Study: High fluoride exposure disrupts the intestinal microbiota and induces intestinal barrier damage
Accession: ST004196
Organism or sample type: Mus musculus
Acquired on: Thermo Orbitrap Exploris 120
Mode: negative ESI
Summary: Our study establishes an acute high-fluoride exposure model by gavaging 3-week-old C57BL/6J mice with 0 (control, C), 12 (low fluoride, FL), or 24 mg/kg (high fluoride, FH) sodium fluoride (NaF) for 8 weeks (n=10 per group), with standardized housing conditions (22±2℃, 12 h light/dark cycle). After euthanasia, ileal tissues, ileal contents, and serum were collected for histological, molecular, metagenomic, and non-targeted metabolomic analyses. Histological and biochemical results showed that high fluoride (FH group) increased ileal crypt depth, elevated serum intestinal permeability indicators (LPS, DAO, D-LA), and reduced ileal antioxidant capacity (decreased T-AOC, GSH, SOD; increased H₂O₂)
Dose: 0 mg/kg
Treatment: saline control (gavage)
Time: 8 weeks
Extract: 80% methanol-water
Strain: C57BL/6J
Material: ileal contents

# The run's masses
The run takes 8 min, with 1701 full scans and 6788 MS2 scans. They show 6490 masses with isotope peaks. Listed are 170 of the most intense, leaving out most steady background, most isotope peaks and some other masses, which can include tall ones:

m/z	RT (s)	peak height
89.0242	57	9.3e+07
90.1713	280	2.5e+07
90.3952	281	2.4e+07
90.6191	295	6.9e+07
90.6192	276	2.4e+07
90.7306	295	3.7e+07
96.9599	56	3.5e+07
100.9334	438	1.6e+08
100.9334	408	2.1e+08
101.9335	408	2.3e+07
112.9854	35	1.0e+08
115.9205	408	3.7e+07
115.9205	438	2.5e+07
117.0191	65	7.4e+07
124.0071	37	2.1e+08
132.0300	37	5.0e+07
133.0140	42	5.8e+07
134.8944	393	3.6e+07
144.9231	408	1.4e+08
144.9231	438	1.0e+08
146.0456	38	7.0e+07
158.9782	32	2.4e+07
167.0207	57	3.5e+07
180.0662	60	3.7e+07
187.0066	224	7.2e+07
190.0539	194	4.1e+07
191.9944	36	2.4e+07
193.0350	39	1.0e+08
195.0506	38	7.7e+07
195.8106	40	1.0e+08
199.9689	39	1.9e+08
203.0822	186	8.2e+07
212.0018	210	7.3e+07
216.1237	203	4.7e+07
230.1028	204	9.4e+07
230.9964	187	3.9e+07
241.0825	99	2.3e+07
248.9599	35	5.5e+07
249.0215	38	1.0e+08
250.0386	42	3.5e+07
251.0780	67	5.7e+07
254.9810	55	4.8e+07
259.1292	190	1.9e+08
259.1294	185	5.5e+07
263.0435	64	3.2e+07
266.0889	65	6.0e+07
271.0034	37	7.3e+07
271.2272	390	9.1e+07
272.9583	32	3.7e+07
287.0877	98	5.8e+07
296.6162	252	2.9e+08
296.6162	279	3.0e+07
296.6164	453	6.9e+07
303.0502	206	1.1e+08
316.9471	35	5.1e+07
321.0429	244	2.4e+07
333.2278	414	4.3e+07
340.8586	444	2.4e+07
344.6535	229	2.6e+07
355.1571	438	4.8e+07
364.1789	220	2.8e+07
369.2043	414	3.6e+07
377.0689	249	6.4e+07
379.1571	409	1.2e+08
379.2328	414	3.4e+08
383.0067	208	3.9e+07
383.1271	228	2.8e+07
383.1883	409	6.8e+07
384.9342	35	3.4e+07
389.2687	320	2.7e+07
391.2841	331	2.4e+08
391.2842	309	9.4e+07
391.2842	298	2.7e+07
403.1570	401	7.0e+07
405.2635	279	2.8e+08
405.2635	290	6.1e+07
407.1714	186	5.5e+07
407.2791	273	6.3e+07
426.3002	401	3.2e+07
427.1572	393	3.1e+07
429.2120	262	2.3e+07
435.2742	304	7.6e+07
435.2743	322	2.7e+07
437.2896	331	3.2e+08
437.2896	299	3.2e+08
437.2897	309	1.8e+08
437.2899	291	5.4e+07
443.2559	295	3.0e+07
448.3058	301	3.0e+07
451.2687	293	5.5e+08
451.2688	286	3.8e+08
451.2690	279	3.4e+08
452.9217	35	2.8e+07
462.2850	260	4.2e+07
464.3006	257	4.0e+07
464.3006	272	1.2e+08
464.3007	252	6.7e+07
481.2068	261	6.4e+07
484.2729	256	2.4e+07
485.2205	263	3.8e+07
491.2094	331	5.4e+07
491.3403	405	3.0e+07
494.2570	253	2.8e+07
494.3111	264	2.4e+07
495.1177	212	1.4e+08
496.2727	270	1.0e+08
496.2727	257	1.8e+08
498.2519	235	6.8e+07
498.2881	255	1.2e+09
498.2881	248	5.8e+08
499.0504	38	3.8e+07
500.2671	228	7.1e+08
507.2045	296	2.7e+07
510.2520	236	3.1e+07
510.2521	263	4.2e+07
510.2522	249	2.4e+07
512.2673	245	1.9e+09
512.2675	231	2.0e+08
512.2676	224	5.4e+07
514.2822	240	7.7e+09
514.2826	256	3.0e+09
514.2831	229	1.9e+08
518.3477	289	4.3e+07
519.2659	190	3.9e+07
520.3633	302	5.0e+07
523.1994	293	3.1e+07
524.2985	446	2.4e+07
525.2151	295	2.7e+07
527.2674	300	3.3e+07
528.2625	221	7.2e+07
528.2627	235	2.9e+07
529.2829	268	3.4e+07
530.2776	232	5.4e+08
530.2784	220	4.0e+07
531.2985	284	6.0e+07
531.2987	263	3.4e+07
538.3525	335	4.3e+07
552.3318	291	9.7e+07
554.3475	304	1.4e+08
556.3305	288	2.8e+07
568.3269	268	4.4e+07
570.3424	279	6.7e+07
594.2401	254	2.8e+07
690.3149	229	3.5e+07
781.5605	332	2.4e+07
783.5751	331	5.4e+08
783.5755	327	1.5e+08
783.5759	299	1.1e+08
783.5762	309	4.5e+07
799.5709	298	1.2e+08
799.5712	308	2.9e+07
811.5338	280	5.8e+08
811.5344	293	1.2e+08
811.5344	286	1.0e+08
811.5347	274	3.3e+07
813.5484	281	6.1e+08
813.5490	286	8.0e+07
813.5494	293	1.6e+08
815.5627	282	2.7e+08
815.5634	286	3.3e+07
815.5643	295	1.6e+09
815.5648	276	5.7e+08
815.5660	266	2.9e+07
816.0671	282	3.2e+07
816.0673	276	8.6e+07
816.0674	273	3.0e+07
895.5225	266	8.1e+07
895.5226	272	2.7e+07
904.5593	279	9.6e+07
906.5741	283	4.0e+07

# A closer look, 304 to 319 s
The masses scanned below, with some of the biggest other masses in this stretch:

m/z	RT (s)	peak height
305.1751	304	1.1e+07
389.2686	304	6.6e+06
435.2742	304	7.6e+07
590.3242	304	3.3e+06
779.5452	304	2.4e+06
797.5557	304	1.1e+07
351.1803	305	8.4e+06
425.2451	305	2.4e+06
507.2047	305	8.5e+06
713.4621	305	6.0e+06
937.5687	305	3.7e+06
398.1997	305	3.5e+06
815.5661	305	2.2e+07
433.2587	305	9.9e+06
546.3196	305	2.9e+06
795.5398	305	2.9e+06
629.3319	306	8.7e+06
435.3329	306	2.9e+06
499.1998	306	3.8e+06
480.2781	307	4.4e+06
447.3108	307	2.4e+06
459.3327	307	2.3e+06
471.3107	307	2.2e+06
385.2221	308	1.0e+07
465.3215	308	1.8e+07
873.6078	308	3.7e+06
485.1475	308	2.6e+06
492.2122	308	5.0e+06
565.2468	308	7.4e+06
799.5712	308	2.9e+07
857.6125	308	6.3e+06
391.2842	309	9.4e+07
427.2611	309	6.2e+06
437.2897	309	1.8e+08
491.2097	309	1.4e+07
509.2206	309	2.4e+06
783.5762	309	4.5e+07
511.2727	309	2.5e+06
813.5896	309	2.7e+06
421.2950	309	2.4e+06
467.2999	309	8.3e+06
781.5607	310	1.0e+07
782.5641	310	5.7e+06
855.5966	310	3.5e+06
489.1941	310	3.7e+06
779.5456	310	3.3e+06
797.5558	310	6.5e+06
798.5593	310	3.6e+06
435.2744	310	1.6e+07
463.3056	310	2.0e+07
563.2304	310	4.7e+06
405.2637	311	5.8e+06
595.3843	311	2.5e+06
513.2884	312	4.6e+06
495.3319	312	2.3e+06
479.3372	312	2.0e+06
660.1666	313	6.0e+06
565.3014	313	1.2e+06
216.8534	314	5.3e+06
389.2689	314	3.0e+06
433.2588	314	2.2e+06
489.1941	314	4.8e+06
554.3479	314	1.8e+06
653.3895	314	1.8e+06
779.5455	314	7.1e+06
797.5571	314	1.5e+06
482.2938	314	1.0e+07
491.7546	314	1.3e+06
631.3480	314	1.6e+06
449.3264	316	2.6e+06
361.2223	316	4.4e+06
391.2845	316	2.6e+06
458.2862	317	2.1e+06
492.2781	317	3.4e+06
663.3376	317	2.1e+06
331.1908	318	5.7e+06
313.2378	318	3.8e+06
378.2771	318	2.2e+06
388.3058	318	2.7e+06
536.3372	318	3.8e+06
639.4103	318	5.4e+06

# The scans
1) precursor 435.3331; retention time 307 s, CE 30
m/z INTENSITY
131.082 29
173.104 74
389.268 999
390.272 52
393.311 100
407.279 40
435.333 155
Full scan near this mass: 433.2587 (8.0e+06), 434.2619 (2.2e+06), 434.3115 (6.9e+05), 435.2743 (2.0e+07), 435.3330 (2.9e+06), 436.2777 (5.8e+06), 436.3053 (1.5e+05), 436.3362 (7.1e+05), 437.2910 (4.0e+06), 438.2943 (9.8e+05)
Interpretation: Likely the lipid FA 18:2 amide of arginine (C24H44N4O3, [M-H]-). The spectrum may be mixed.
Fragment ions: 435.333 C24H43N4O3- precursor; 393.311 C23H41N2O3- (loss of CH2N2); 389.268 C22H35N3O3-•; 173.104 C6H13N4O2-

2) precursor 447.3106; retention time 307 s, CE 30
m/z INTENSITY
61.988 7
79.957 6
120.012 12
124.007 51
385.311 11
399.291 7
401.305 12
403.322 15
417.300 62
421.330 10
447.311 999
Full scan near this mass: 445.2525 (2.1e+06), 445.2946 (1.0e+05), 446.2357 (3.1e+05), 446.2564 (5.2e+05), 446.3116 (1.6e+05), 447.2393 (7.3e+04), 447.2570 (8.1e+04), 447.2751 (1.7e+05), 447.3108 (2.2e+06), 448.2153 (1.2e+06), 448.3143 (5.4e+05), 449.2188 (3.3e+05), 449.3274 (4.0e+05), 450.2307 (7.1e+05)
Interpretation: The ion is C27H43O5-.
Fragment ions: 447.311 C27H43O5- precursor; 417.300 C26H41O4- (loss of CH2O); 403.322 C26H43O3- (loss of CO2); 401.305 C26H41O3- (loss of CH2O2); 399.291 C26H39O3- (loss of CH4O2); 385.311 C26H41O2- (loss of CH2O3)

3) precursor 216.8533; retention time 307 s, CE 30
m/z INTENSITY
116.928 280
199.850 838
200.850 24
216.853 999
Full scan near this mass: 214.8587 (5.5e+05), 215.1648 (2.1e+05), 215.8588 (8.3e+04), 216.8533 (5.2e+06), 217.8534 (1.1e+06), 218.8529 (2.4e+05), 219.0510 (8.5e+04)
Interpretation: Likely inorganic or metal-containing ion.

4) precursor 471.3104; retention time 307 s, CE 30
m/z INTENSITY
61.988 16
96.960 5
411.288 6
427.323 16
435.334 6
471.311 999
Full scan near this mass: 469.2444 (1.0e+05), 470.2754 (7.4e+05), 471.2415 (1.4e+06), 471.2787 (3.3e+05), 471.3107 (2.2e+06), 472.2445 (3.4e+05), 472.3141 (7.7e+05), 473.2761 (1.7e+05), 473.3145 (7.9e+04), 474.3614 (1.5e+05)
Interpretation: Elutes with scan 1, and together they fit one molecule, C24H44N4O3, as [M-H]- there and [M+Cl]- here. Without that clue: Best ion formula, uncertain: C29H43O5-. A better scan would help confirm this.

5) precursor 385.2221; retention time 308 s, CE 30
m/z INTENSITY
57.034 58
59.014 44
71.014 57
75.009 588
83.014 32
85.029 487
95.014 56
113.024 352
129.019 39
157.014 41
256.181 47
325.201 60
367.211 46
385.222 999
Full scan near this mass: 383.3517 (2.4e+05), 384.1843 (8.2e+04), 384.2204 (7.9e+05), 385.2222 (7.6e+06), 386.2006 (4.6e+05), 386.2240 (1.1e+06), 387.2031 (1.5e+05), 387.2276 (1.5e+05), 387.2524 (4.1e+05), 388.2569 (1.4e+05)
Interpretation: The ion is C20H33O7-.
Fragment ions: 385.222 C20H33O7- precursor; 367.211 C20H31O6- (loss of H2O); 325.201 C18H29O5- (loss of C2H4O2); 157.014 C6H5O5-; 129.019 C5H5O4-; 113.024 C5H5O3-; 95.014 C5H3O2-; 85.029 C4H5O2-; 83.014 C4H3O2-; 75.009 C2H3O3-; 71.014 C3H3O2-; 59.014 C2H3O2-; 57.034 C3H5O-

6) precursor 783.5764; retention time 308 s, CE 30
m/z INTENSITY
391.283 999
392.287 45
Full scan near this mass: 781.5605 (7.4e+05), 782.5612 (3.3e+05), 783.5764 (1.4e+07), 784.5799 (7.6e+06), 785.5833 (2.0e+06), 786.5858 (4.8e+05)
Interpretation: The ion is C48H79O8-.

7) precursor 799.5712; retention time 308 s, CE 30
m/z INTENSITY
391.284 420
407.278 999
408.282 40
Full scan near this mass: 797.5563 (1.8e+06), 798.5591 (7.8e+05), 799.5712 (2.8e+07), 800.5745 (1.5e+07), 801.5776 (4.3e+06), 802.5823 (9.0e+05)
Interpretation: Best ion formula, uncertain: C48H79O9-.
Fragment ions: 407.278 C24H39O5-; 391.284 C24H39O4-

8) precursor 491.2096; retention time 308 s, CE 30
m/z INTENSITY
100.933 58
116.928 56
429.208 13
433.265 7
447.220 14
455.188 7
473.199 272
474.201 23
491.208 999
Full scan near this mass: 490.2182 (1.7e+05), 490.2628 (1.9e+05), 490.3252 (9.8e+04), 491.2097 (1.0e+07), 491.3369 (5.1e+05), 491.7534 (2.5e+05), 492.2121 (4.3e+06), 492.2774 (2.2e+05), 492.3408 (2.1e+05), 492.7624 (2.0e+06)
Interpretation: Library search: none. No formula scored well. Losses from the precursor: H2O to 473.199.

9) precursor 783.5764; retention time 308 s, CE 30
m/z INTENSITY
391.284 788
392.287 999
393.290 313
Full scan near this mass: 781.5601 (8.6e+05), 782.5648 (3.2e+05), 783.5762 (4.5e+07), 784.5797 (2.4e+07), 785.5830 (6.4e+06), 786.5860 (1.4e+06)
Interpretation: The ion is C48H79O8-. Some main peaks are unassigned, so the spectrum may be mixed.

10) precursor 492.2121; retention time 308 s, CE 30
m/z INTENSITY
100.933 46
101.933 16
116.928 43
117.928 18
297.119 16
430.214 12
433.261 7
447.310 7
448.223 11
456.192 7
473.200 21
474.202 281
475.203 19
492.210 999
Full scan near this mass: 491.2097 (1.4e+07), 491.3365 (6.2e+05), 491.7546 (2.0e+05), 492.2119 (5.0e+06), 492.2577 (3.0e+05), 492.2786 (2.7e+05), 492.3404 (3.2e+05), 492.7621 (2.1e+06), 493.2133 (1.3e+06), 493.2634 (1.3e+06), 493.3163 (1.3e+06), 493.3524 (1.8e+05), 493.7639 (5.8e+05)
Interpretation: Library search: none. Candidate ion formulas, none certain: C27H30N3O6- 0.25. Losses from the precursor: H2O to 474.202.

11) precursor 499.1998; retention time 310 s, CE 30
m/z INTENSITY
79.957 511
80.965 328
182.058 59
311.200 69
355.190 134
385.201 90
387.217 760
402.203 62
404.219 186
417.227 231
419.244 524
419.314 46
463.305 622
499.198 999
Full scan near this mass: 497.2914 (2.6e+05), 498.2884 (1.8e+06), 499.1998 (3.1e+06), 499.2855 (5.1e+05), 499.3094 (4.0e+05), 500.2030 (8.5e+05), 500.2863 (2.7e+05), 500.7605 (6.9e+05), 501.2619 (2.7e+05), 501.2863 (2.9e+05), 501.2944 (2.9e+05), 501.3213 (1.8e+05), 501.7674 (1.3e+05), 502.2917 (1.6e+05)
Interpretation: Likely formula C24H36O9S ([M-H]-, ion C24H35O9S-).
Fragment ions: 499.198 C24H35O9S- precursor; 419.244 C24H35O6- (loss of SO3); 417.227 C24H33O6- (loss of H2O3S); 404.219 C23H32O6-•; 387.217 C23H31O5-; 385.201 C23H29O5-; 355.190 C22H27O4-; 311.200 C21H27O2-; 80.965 HO3S-

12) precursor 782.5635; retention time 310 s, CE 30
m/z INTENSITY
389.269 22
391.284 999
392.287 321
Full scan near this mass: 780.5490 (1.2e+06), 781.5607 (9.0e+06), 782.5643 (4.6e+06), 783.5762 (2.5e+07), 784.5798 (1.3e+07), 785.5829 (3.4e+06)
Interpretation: Tentatively CC(CCC(=O)OC1CCC2(C)C(C1)CC(O)C1C2CC(O)C2(C)C(C(C)CCC(=O)O)CCC12)C1CCC2C3CCC4CC(O)CCC4(C)C3CC(O)C12C or a related isomer (C48H78O8, [M-H]-). What was isolated is the M+1 isotope of that ion.

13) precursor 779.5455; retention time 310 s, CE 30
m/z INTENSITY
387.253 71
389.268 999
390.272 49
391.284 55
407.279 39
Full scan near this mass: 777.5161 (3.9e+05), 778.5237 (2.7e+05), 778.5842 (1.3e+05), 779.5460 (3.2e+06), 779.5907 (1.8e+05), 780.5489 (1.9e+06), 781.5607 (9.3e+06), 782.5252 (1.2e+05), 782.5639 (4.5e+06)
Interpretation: The ion is C48H75O8-. Likely class: Steroids and steroid derivatives.
Fragment ions: 391.284 C24H39O4-; 389.268 C24H37O4-; 387.253 C24H35O4-

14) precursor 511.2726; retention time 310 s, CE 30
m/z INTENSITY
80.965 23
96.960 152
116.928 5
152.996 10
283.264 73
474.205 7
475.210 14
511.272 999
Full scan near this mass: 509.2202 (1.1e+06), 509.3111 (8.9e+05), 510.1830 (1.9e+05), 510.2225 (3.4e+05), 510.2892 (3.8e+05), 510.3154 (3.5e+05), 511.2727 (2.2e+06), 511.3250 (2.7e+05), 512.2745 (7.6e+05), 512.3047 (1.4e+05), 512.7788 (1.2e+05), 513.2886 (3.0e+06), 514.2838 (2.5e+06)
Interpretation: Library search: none. Candidate ion formulas, none certain: C27H43O7S- 0.75. The first would be C27H44O7S as [M-H]-. If C27H43O7S-: fragments: 283.264 C18H35O2-, 96.960 HO4S-, 80.965 HO3S-.

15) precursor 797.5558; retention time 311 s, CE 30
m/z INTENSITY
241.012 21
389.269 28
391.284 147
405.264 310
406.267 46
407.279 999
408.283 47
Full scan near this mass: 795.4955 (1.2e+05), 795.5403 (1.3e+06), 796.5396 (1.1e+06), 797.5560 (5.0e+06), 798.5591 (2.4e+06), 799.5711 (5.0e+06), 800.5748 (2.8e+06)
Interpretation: Likely formula C48H78O9 ([M-H]-, ion C48H77O9-).
Fragment ions: 407.279 C24H39O5-; 405.264 C24H37O5-; 391.284 C24H39O4-

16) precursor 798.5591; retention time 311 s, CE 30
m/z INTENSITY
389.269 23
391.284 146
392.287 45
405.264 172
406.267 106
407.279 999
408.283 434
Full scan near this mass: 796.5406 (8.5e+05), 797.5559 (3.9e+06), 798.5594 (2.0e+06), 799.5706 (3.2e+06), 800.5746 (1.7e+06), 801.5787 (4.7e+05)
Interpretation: Likely formula C48H78O9 ([M-H]-, ion C48H77O9-). Likely class: Steroids and steroid derivatives. What was isolated is the M+1 isotope of that ion.

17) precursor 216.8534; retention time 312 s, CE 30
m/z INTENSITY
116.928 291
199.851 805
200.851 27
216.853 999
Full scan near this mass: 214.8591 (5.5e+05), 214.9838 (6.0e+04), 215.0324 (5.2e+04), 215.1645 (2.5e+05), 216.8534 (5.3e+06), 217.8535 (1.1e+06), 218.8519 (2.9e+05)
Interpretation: Likely inorganic or metal-containing ion.

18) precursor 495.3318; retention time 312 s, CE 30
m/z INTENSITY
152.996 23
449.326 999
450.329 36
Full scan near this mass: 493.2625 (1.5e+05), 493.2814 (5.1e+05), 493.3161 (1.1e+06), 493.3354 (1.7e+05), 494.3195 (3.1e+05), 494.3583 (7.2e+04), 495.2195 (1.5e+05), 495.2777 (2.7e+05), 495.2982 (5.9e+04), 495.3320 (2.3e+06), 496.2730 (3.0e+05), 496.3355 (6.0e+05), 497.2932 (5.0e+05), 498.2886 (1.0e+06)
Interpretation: The ion is C28H47O7-. Likely class: Steroids and steroid derivatives.
Fragment ions: 449.326 C27H45O5- (loss of CH2O2)

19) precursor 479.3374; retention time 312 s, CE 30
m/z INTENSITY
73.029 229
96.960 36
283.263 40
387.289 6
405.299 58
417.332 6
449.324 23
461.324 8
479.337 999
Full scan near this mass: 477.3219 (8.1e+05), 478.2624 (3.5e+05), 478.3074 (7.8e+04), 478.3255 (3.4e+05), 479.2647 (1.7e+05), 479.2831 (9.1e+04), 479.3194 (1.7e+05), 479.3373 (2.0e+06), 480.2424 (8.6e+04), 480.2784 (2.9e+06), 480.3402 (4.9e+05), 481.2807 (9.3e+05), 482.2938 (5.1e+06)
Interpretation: The ion is C28H47O6-. Likely class: Steroids and steroid derivatives.
Fragment ions: 479.337 C28H47O6- precursor; 405.299 C25H41O4- (loss of C3H6O2); 283.263 C18H35O2-; 73.029 C3H5O2-

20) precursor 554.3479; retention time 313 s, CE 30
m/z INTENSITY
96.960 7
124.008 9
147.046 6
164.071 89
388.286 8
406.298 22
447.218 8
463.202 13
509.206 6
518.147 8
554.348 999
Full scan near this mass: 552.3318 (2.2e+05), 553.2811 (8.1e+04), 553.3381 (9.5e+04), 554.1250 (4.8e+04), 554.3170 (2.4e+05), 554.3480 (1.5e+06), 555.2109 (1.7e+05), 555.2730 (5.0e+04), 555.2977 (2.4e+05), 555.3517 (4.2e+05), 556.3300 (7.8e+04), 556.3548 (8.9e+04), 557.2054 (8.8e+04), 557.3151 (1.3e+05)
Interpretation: Likely Phe-CA, CC(CCC(=O)NC(Cc1ccccc1)C(=O)O)C1CCC2C3C(O)CC4CC(O)CCC4(C)C3CC(O)C12C or a close isomer (C33H49NO6, [M-H]-).
Fragment ions: 554.348 C33H48NO6- precursor; 388.286 C24H38NO3-; 164.071 C9H10NO2-; 147.046 C9H7O2-

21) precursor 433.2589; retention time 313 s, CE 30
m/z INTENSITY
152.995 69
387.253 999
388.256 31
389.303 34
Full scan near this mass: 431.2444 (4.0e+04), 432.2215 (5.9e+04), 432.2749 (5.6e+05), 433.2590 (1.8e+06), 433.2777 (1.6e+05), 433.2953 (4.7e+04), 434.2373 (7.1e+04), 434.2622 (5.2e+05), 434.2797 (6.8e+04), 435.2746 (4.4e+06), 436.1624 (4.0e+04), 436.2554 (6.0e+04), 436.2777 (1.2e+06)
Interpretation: Best ion formula, uncertain: C25H37O6-. This ion alone may not settle the call.
Fragment ions: 387.253 C24H35O4- (loss of CH2O2)

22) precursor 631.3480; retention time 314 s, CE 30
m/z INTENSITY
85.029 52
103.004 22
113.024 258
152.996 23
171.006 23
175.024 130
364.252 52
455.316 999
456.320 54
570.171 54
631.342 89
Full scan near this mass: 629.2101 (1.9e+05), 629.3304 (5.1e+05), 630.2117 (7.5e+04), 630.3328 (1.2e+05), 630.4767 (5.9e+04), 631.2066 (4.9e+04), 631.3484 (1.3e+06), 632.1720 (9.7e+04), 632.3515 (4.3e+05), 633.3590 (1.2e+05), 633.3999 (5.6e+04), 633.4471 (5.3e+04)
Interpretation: Likely formula C35H52O10 ([M-H]-, ion C35H51O10-).
Fragment ions: 631.342 C35H51O10- precursor; 455.316 C29H43O4-; 175.024 C6H7O6-; 113.024 C5H5O3-; 85.029 C4H5O2-

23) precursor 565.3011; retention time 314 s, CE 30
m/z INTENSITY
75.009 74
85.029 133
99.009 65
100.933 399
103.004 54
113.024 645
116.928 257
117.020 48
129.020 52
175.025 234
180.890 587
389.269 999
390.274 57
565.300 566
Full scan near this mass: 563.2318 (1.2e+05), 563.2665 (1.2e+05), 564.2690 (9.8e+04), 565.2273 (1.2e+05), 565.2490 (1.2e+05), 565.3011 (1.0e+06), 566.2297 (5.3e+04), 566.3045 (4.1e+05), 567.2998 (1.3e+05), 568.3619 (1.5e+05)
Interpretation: The ion is C30H45O10-.
Fragment ions: 565.300 C30H45O10- precursor; 389.269 C24H37O4-; 175.025 C6H7O6-; 129.020 C5H5O4-; 117.020 C4H5O4-; 113.024 C5H5O3-; 103.004 C3H3O4-; 99.009 C4H3O3-; 85.029 C4H5O2-; 75.009 C2H3O3-

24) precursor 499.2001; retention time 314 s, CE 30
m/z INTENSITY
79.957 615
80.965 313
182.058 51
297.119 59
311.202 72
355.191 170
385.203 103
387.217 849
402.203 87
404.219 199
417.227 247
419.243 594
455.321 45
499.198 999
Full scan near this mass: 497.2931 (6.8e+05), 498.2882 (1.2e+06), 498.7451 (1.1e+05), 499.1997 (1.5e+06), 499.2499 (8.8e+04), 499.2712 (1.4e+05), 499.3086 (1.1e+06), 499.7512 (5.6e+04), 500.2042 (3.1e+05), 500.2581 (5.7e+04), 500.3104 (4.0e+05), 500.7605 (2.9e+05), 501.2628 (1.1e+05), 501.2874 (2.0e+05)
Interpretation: Likely formula C24H36O9S ([M-H]-, ion C24H35O9S-). The spectrum may be mixed.
Fragment ions: 499.198 C24H35O9S- precursor; 419.243 C24H35O6- (loss of SO3); 417.227 C24H33O6- (loss of H2O3S); 404.219 C23H32O6-•; 387.217 C23H31O5-; 355.191 C22H27O4-; 311.202 C21H27O2-; 297.119 C11H21O9-; 80.965 HO3S-

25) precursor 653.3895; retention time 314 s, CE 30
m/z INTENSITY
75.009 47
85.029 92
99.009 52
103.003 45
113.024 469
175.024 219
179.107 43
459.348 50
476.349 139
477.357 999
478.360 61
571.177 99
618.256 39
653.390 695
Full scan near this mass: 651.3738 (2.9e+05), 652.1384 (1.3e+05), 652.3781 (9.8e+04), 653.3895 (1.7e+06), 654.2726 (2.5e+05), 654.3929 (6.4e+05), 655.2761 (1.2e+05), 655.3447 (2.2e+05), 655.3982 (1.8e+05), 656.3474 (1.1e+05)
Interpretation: The ion is C35H57O11-.
Fragment ions: 653.390 C35H57O11- precursor; 477.357 C29H49O5-; 476.349 C29H48O5-•; 459.348 C29H47O4-; 179.107 C11H15O2-; 175.024 C6H7O6-; 113.024 C5H5O3-; 103.003 C3H3O4-; 99.009 C4H3O3-; 85.029 C4H5O2-; 75.009 C2H3O3-

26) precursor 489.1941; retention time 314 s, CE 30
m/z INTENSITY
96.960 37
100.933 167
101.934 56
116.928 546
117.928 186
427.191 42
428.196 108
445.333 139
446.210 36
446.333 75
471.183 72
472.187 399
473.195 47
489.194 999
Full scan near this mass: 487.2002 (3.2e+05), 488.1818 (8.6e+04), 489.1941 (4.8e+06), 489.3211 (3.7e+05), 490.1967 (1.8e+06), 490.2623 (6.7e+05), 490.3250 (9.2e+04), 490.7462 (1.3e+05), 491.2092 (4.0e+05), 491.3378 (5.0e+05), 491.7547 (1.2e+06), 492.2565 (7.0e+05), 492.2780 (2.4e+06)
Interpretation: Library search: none. No formula scored well. Losses from the precursor: H2O to 471.183.

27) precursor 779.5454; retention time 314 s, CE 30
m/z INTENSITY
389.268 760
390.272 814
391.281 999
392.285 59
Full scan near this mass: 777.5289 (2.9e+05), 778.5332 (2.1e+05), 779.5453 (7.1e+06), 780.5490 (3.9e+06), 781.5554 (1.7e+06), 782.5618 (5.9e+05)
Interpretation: The ion is C48H75O8-. Some main peaks are unassigned, so the spectrum may be mixed.

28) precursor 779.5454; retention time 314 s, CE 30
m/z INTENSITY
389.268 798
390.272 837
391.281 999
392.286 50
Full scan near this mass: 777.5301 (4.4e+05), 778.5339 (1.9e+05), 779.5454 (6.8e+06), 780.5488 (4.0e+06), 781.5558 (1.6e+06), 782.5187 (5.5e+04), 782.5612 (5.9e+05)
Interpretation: The ion is C48H75O8-. Some main peaks are unassigned, so the spectrum may be mixed.

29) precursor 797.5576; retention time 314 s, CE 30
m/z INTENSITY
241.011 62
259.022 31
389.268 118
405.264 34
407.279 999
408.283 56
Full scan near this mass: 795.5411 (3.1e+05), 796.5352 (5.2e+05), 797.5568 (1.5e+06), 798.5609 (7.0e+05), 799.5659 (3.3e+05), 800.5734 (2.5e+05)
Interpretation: Likely formula C48H78O9 ([M-H]-, ion C48H77O9-).
Fragment ions: 407.279 C24H39O5-; 389.268 C24H37O4-

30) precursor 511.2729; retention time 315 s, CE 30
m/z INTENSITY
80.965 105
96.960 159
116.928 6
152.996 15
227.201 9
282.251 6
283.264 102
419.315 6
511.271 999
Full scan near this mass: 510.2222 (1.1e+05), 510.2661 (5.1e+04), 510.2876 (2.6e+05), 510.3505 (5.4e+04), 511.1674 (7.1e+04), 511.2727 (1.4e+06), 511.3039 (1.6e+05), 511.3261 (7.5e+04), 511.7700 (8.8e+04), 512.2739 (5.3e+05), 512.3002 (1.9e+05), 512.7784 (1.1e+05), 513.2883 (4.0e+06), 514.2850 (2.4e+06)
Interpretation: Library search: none. Candidate ion formulas, none certain: C27H43O7S- 0.13.

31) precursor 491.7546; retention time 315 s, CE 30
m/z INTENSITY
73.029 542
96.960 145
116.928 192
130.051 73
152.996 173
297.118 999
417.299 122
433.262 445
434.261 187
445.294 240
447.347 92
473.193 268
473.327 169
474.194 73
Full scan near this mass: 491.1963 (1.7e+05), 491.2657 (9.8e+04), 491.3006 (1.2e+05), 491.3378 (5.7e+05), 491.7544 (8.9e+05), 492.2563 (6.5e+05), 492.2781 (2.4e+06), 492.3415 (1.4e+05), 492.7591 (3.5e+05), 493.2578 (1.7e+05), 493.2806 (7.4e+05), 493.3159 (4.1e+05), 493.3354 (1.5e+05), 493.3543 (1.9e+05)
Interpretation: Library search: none. No formula scored well. The spectrum may be mixed.

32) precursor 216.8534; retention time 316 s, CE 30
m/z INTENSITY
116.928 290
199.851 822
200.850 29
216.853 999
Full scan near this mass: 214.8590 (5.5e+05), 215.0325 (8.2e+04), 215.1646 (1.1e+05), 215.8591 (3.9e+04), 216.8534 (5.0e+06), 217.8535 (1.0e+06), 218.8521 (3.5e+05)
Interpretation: Likely inorganic or metal-containing ion.

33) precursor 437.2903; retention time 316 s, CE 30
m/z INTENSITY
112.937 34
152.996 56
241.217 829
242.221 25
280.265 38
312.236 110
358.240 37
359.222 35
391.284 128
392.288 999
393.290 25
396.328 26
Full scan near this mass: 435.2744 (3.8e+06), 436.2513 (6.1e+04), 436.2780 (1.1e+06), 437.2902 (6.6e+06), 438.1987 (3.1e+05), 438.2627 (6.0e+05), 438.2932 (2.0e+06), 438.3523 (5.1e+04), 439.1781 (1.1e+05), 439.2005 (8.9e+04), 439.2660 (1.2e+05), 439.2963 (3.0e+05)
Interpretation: The ion is C25H41O6-. A better scan would help confirm this. Some main peaks are unassigned, so the spectrum may be mixed.

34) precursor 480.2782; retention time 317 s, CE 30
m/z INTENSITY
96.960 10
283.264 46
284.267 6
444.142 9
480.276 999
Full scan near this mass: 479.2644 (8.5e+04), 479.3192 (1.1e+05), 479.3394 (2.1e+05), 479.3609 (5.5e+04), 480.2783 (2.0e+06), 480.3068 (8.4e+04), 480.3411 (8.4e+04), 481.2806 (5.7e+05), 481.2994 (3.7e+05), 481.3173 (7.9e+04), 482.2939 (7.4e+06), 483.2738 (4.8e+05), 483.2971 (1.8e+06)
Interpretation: Best ion formula, uncertain: C26H42NO5S-. This ion alone may not settle the call.
Fragment ions: 480.276 C26H42NO5S- precursor; 283.264 C18H35O2-; 96.960 HO4S-

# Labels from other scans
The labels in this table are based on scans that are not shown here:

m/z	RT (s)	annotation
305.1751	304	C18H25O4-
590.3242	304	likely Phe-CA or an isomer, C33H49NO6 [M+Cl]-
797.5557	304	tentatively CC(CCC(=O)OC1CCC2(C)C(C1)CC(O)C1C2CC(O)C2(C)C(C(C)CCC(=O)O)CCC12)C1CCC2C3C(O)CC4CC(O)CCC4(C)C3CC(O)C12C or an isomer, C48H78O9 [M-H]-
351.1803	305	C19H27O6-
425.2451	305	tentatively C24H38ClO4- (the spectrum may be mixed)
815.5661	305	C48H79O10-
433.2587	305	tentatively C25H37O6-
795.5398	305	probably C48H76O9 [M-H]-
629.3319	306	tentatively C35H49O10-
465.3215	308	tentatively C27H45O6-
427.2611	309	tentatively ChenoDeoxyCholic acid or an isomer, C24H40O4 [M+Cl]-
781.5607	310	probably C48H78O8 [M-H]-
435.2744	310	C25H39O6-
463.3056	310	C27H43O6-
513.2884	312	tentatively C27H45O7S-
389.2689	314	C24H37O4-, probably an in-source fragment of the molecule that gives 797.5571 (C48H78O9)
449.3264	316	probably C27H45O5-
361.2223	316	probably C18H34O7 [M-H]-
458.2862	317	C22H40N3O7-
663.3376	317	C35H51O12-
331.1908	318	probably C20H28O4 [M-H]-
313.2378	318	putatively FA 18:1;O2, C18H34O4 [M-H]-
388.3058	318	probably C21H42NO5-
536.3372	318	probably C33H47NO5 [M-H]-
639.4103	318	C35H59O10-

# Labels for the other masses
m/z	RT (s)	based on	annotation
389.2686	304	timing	probably [M-H]- of the molecule that gives 425.2451 (tentatively C24H38O4)
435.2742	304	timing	probably [M+HCOO]- of the molecule that gives 425.2451 (tentatively C24H38O4)
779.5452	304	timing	probably [2M-H]- of the molecule that gives 425.2451 (tentatively C24H38O4)
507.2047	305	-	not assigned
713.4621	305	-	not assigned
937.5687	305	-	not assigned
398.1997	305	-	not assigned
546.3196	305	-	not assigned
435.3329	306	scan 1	likely FA 18:2 amide of arginine, C24H44N4O3 [M-H]- (the spectrum may be mixed)
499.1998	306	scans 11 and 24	probably C24H36O9S [M-H]-
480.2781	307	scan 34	tentatively C26H42NO5S-
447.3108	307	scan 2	C27H43O5-
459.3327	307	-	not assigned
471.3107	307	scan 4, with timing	tentatively C29H43O5-, though it may just be [M+Cl]- of the molecule that gives 435.3329 (likely FA 18:2 amide of arginine)
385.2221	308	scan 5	C20H33O7-
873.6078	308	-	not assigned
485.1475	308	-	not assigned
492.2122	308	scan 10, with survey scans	probably an isotope peak of 491.2097
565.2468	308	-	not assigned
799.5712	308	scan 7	tentatively C48H79O9-
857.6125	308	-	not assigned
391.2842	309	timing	probably [M-H]- of the molecule that gives 427.2611 (tentatively ChenoDeoxyCholic acid or an isomer)
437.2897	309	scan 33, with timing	probably [M+HCOO]- of the molecule that gives 427.2611 (tentatively ChenoDeoxyCholic acid or an isomer)
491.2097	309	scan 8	not assigned
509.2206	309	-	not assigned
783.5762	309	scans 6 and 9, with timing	probably [2M-H]- of the molecule that gives 427.2611 (tentatively ChenoDeoxyCholic acid or an isomer)
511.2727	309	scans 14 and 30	not assigned
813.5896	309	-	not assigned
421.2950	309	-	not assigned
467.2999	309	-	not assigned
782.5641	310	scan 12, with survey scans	probably an isotope peak of 781.5607
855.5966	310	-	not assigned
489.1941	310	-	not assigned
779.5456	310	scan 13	C48H75O8-
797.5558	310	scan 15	probably C48H78O9 [M-H]-
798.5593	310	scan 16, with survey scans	probably an isotope peak of 797.5558
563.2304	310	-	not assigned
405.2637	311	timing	probably an in-source fragment of the molecule that gives 797.5558 (C48H78O9)
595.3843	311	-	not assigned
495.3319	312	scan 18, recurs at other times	C28H47O7- (perhaps background, or a peak's tail)
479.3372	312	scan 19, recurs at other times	C28H47O6- (perhaps background, or a peak's tail)
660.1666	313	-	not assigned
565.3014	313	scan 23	C30H45O10-
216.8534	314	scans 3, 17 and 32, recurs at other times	probably an inorganic or metal-containing ion (perhaps background, or a peak's tail)
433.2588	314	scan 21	tentatively C25H37O6-
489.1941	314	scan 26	not assigned
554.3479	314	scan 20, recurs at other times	likely Phe-CA or an isomer, C33H49NO6 [M-H]- (perhaps background, or a peak's tail)
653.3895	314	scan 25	C35H57O11-
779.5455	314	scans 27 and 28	probably C48H75O8- (the spectrum may be mixed)
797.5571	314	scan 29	probably C48H78O9 [M-H]-
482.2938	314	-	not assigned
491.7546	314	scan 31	not assigned
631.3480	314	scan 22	probably C35H52O10 [M-H]-
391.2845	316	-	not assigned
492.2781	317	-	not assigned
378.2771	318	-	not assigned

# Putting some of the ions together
- At 305 s, 4 masses probably come from one molecule, C24H38O4: 425.2451 [M+Cl]-, 389.2686 [M-H]-, 435.2742 [M+HCOO]- and 779.5452 [2M-H]-.
- At 309 s, 4 masses probably come from one molecule, tentatively ChenoDeoxyCholic acid or an isomer (C24H40O4): 427.2611 [M+Cl]-, 391.2842 [M-H]-, 437.2897 [M+HCOO]- and 783.5762 [2M-H]-.
- At 310 s, 2 masses probably come from one molecule, C48H78O9: 797.5558 [M-H]- and 405.2637 fragment.
- At 314 s, 2 masses probably come from one molecule, C48H78O9: 797.5571 [M-H]- and 389.2689 fragment.